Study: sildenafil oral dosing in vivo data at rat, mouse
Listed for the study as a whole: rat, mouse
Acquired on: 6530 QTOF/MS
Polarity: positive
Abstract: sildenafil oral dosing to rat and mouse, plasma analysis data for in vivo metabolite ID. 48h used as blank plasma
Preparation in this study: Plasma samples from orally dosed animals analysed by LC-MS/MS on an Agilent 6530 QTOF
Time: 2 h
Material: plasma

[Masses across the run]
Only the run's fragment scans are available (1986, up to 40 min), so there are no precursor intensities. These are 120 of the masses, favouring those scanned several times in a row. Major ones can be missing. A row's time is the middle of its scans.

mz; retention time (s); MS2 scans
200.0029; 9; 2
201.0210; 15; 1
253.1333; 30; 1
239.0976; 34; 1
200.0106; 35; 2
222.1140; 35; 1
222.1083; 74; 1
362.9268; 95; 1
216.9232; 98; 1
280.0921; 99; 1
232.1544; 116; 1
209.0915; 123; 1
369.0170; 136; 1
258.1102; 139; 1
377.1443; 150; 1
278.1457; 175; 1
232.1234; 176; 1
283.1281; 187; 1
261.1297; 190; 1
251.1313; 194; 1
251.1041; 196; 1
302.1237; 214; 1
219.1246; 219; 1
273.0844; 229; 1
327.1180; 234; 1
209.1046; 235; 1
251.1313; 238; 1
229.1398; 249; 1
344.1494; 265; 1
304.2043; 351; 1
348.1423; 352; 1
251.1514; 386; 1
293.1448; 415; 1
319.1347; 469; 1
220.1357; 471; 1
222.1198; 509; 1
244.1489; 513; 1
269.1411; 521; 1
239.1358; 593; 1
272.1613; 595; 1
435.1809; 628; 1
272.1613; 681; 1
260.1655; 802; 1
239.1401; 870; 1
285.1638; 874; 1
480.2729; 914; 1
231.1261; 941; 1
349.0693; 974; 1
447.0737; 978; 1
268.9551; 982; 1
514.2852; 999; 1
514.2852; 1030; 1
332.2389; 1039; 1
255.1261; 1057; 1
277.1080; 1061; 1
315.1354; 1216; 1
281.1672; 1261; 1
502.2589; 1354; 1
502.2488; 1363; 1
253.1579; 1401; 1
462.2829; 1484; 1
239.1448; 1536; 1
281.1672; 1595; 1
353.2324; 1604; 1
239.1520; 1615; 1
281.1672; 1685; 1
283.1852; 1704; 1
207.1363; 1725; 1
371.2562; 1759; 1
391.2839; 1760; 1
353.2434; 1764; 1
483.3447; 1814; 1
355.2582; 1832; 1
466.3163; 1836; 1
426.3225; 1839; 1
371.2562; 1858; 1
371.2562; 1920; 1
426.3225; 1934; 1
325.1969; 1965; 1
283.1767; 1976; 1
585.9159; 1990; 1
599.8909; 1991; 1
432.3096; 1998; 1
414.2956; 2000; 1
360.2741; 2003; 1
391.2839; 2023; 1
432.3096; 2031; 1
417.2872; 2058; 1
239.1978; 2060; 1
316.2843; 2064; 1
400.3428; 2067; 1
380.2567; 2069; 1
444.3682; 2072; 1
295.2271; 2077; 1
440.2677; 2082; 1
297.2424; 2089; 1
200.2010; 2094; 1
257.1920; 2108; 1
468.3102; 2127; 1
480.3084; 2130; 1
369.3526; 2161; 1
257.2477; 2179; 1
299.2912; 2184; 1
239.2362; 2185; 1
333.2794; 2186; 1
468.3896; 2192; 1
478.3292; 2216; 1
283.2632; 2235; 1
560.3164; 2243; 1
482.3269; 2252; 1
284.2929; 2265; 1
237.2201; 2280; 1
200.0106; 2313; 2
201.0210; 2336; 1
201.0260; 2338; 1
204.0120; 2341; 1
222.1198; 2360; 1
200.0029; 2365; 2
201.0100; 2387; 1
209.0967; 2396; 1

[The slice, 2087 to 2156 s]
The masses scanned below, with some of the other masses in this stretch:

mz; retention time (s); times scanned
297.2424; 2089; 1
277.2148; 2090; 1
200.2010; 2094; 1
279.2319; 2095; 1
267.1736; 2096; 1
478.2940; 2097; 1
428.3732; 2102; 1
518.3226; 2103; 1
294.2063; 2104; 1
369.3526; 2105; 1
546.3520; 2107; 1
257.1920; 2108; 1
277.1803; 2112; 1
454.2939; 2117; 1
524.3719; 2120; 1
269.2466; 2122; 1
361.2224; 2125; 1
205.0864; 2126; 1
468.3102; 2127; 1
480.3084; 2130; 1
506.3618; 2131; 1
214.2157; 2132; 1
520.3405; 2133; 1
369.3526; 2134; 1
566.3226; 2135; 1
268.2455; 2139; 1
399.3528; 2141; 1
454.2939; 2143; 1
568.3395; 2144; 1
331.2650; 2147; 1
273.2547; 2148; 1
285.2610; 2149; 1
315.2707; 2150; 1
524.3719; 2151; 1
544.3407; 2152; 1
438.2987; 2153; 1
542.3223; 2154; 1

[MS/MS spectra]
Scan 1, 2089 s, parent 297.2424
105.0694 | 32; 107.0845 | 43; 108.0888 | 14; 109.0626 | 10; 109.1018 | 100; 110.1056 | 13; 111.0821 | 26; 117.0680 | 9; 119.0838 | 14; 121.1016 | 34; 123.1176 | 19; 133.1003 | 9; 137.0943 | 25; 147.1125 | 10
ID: C18H33O3+; most likely C18H32O3 as [M+H]+. No structure assigned.
Annotated peaks:
- 123.1176 = C9H15+
- 121.1016 = C9H13+
- 109.1018 = C8H13+
- 105.0694 = C8H9+

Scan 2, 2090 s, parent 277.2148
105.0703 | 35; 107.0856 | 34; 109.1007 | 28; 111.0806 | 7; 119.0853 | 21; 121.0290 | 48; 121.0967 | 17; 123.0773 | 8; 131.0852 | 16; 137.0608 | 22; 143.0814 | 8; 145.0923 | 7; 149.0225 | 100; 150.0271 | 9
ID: Low-mass fragments fit 119.0853 C9H11+, 111.0806 C7H11O+, 107.0856 C8H11+, 105.0703 C8H9+.

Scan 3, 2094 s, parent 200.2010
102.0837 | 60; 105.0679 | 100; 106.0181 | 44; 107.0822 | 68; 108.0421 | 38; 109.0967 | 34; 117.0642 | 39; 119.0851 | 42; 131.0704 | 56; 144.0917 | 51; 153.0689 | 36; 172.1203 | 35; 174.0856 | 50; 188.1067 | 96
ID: Best ion formula, uncertain: C12H26NO+. Some main peaks are unassigned, so the spectrum may be mixed.

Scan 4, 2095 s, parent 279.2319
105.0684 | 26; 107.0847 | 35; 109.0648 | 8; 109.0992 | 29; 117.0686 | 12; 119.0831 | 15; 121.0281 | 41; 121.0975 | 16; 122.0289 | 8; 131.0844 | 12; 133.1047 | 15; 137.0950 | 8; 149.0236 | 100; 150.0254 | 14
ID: Best ion formula, uncertain: C18H31O2+. Some main peaks are unassigned, so the spectrum may be mixed.

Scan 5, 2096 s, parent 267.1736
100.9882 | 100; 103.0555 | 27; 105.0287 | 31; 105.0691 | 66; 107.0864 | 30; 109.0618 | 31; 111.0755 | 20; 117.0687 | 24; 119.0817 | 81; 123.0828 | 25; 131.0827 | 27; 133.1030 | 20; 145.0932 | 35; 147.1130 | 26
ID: Low-mass fragments fit 147.1130 C6H15N2O2+, 119.0817 C4H11N2O2+.

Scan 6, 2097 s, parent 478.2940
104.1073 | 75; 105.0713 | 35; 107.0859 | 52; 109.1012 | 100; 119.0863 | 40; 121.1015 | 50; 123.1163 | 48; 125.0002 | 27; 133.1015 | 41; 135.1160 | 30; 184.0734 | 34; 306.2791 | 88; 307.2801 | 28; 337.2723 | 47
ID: Best ion formula, uncertain: C23H45NO7P+. Likely class: Glycerophospholipids.
Annotated peaks:
- 306.2791 = C20H36NO+
- 184.0734 = C5H15NO4P+
- 133.1015 = C10H13+
- 125.0002 = C2H6O4P+
- 123.1163 = C9H15+
- 121.1015 = C9H13+
- 119.0863 = C9H11+
- 109.1012 = C8H13+
- 107.0859 = C8H11+
- 104.1073 = C5H14NO+

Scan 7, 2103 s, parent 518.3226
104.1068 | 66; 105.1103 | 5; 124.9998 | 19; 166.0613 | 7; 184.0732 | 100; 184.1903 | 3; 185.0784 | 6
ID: [M+H]+ of LPC 18:3, C26H48NO7P (rule-based lipid annotation).
Annotated peaks:
- 184.0732 = C5H15NO4P+
- 124.9998 = C2H6O4P+
- 104.1068 = C5H14NO+

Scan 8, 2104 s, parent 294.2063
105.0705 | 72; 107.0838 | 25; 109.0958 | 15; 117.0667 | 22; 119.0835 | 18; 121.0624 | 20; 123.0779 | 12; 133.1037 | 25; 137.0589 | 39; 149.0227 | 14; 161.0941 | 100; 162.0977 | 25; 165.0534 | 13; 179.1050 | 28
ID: No confident match or formula.

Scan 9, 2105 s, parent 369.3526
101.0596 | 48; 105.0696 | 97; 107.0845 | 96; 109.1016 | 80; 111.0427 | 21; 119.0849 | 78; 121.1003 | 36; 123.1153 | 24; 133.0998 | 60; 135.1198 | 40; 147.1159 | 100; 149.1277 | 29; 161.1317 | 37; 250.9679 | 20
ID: Low-mass fragments fit 109.1016 C8H13+, 105.0696 C8H9+, 101.0596 C5H9O2+.

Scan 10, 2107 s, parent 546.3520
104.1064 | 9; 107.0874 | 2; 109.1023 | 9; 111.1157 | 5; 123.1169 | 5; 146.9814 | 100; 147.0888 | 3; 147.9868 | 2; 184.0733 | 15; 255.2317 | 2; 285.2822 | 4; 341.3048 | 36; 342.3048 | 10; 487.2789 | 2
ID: Likely the lipid LPC 18:0 (C26H54NO7P, [M+Na]+).
Annotated peaks:
- 341.3048 = C21H41O3+
- 146.9814 = C2H5NaO4P+
- 123.1169 = C9H15+
- 109.1023 = C8H13+
- 104.1064 = C5H14NO+

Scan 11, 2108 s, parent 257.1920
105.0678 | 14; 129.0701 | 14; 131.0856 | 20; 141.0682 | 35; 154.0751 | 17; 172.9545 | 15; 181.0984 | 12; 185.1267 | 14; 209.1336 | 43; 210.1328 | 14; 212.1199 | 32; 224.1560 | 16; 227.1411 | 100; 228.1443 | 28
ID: Low-mass fragments fit 131.0856 C10H11+, 129.0701 C10H9+.

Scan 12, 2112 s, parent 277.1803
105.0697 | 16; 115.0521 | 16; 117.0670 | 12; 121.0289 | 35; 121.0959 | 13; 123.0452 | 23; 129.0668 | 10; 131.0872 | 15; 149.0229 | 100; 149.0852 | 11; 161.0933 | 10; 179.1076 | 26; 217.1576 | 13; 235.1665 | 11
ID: Low-mass fragments fit 105.0697 C8H9+.

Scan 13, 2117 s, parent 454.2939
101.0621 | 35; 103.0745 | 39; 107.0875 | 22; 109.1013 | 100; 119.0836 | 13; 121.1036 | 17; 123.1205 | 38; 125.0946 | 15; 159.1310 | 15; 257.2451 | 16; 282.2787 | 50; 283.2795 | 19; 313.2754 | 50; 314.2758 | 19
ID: Best ion formula, uncertain: C28H40NO4+. This scan alone may not settle the call.

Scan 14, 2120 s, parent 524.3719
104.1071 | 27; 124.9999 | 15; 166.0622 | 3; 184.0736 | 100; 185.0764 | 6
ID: Lipid: LPC 18:0 (C26H54NO7P, [M+H]+).
Annotated peaks:
- 184.0736 = C5H15NO4P+
- 124.9999 = C2H6O4P+
- 104.1071 = C5H14NO+

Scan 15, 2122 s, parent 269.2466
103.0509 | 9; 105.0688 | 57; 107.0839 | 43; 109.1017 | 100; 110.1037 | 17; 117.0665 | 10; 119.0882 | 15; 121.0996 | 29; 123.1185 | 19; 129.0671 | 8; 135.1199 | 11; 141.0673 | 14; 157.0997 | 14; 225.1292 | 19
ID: Best ion formula, uncertain: C17H33O2+. This scan alone may not settle the call. Some main peaks are unassigned, so the spectrum may be mixed.

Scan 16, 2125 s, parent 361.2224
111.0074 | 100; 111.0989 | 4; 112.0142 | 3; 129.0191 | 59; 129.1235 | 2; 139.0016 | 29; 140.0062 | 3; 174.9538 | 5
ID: Best ion formula, uncertain: C18H33O7+. The call may need more than this one scan.
Chance of each structure for C18H32O7 [M+H]+:
- Tributyl citrate, CCCCOC(=O)CC(O)(CC(=O)OCCCC)C(=O)OCCCC, p=55%
- tris(2-methylpropyl) 2-hydroxypropane-1,2,3-tricarboxylate, CC(C)COC(=O)CC(O)(CC(=O)OCC(C)C)C(=O)OCC(C)C, p=3%
- not listed, p=42%
Annotated peaks:
- 129.0191 = C5H5O4+
- 111.0074 = C5H3O3+

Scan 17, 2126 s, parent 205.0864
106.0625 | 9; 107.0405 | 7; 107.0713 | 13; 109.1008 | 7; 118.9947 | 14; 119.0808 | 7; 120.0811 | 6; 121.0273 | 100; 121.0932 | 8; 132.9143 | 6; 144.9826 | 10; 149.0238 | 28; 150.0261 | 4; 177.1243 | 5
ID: Best ion formula, uncertain: C12H13O3+. This scan alone may not settle the call.

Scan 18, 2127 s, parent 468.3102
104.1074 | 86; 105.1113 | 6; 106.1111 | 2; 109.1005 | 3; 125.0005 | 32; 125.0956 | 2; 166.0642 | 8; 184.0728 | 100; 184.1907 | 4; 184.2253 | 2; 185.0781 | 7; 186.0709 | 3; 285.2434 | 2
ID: LPC 14:0, C22H46NO7P, [M+H]+; lysophosphatidylcholine by its class-specific fragments.
Annotated peaks:
- 184.0728 = C5H15NO4P+
- 125.0005 = C2H6O4P+
- 104.1074 = C5H14NO+

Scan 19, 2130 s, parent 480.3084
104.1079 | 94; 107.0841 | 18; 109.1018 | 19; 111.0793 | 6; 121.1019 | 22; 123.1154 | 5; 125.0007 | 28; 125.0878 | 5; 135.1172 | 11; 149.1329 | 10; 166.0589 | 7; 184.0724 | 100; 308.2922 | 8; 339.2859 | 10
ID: Ion formula C23H47NO7P+; adduct and structure open. Likely class: Glycerophospholipids. This scan alone may not settle the call.
Annotated peaks:
- 149.1329 = C11H17+
- 135.1172 = C10H15+
- 125.0007 = C2H6O4P+
- 121.1019 = C9H13+
- 109.1018 = C8H13+
- 104.1079 = C5H14NO+

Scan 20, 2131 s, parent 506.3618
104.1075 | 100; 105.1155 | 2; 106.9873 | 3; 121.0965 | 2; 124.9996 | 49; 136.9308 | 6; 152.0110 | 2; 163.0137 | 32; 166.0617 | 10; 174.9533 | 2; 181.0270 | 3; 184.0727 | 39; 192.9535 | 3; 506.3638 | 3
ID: Tentatively the lipid LPC O-18:2 (C26H52NO6P, [M+H]+).
Annotated peaks:
- 506.3638 = C26H53NO6P+ precursor
- 184.0727 = C5H15NO4P+
- 124.9996 = C2H6O4P+
- 104.1075 = C5H14NO+

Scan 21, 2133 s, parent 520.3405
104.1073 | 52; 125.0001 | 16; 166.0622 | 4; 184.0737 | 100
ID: Lipid: LPC 18:2 (C26H50NO7P, [M+H]+).
Annotated peaks:
- 184.0737 = C5H15NO4P+
- 125.0001 = C2H6O4P+
- 104.1073 = C5H14NO+

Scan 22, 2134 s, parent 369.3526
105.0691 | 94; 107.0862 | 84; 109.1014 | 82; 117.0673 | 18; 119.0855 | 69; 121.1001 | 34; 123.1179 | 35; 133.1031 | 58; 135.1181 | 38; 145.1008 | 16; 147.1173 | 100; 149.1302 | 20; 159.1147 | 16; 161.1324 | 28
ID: Low-mass fragments fit 161.1324 C12H17+, 147.1173 C11H15+, 119.0855 C9H11+, 109.1014 C8H13+.

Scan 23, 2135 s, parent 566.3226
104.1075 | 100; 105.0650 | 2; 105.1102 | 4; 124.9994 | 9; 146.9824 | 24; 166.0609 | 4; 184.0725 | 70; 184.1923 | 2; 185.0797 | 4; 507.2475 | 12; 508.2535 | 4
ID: Tentatively the lipid LPC 20:4 (C28H50NO7P, [M+Na]+).
Annotated peaks:
- 507.2475 = C25H41NaO7P+
- 146.9824 = C2H5NaO4P+
- 104.1075 = C5H14NO+

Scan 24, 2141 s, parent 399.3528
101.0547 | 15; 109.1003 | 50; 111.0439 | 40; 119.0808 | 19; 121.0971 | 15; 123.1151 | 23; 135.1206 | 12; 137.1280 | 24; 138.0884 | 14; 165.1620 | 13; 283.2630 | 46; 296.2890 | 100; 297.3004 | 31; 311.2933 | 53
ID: Low-mass fragments fit 121.0971 C4H13N2O2+, 111.0439 C6H7O2+.

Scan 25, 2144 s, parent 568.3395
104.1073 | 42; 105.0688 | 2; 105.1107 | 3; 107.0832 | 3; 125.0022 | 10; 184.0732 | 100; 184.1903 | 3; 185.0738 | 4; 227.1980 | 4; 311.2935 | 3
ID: LPC 22:6, C30H50NO7P, [M+H]+; lysophosphatidylcholine by its class-specific fragments.
Annotated peaks:
- 184.0732 = C5H15NO4P+
- 104.1073 = C5H14NO+

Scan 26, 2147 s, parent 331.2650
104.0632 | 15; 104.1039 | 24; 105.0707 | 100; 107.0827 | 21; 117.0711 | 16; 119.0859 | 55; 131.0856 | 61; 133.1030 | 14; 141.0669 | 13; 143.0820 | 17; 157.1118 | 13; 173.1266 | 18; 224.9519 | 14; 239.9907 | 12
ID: Low-mass fragments fit 131.0856 C10H11+, 119.0859 C9H11+.

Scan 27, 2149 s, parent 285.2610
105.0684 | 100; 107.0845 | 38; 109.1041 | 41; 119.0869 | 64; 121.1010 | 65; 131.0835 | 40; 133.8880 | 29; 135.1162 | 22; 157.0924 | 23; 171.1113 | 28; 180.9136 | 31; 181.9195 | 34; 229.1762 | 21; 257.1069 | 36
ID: Unassigned.

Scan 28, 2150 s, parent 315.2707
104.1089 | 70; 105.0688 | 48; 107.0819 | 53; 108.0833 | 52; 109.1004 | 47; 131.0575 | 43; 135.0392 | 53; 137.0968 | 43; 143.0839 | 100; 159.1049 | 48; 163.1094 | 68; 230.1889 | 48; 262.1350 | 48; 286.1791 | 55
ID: Low-mass fragments fit 107.0819 C3H11N2O2+.

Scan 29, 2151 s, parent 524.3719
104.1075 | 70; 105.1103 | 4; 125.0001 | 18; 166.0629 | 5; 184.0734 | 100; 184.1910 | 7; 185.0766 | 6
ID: Lipid: LPC 18:0 (C26H54NO7P, [M+H]+).
Annotated peaks:
- 184.0734 = C5H15NO4P+
- 166.0629 = C5H13NO3P+
- 125.0001 = C2H6O4P+
- 104.1075 = C5H14NO+

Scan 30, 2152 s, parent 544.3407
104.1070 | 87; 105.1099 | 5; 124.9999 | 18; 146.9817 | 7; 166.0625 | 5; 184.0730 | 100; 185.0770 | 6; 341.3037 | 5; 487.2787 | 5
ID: Likely the lipid LPC 20:4 (C28H50NO7P, [M+H]+).
Annotated peaks:
- 184.0730 = C5H15NO4P+
- 166.0625 = C5H13NO3P+
- 124.9999 = C2H6O4P+
- 104.1070 = C5H14NO+

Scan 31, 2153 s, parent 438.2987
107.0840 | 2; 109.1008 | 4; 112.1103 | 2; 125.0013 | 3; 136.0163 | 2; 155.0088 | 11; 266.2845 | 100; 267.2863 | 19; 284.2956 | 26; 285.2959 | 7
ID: Ion formula C21H45NO6P+; adduct and structure open. This scan alone may not settle the call.
Annotated peaks:
- 284.2956 = C18H38NO+
- 266.2845 = C18H36N+

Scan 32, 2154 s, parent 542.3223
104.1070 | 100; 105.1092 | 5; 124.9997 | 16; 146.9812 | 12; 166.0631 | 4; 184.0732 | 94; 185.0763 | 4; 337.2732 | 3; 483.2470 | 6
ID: Likely the lipid LPC 20:5 (C28H48NO7P, [M+H]+).
Annotated peaks:
- 184.0732 = C5H15NO4P+
- 124.9997 = C2H6O4P+
- 104.1070 = C5H14NO+

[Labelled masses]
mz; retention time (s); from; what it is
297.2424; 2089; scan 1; probably C18H32O3 [M+H]+
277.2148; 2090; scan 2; unknown
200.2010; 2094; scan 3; tentatively C12H26NO+ (the spectrum may be mixed)
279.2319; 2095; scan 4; tentatively C18H31O2+ (the spectrum may be mixed)
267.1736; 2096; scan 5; unknown
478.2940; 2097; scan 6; tentatively C23H45NO7P+
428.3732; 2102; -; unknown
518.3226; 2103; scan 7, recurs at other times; LPC 18:3, C26H48NO7P [M+H]+ (perhaps background, or a peak's tail)
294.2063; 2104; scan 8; unknown
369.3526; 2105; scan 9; unknown
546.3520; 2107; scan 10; likely LPC 18:0, C26H54NO7P [M+Na]+
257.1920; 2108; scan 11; unknown
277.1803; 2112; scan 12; unknown
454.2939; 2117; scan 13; tentatively C28H40NO4+
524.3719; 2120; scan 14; LPC 18:0, C26H54NO7P [M+H]+
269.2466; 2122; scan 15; tentatively C17H33O2+ (the spectrum may be mixed)
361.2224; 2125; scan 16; tentatively C18H33O7+
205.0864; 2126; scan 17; tentatively C12H13O3+
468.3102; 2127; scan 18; LPC 14:0, C22H46NO7P [M+H]+
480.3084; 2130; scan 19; probably C23H47NO7P+
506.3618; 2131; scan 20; tentatively LPC O-18:2, C26H52NO6P [M+H]+
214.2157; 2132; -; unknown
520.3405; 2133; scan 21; LPC 18:2, C26H50NO7P [M+H]+
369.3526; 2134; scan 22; unknown
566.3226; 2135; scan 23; tentatively LPC 20:4, C28H50NO7P [M+Na]+
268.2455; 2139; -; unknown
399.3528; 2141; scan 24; unknown
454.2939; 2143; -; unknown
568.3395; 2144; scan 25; LPC 22:6, C30H50NO7P [M+H]+
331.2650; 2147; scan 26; unknown
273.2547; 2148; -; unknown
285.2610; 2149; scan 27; unknown
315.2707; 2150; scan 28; unknown
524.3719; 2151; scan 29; LPC 18:0, C26H54NO7P [M+H]+
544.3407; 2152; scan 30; likely LPC 20:4, C28H50NO7P [M+H]+
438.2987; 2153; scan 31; probably C21H45NO6P+
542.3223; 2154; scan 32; likely LPC 20:5, C28H48NO7P [M+H]+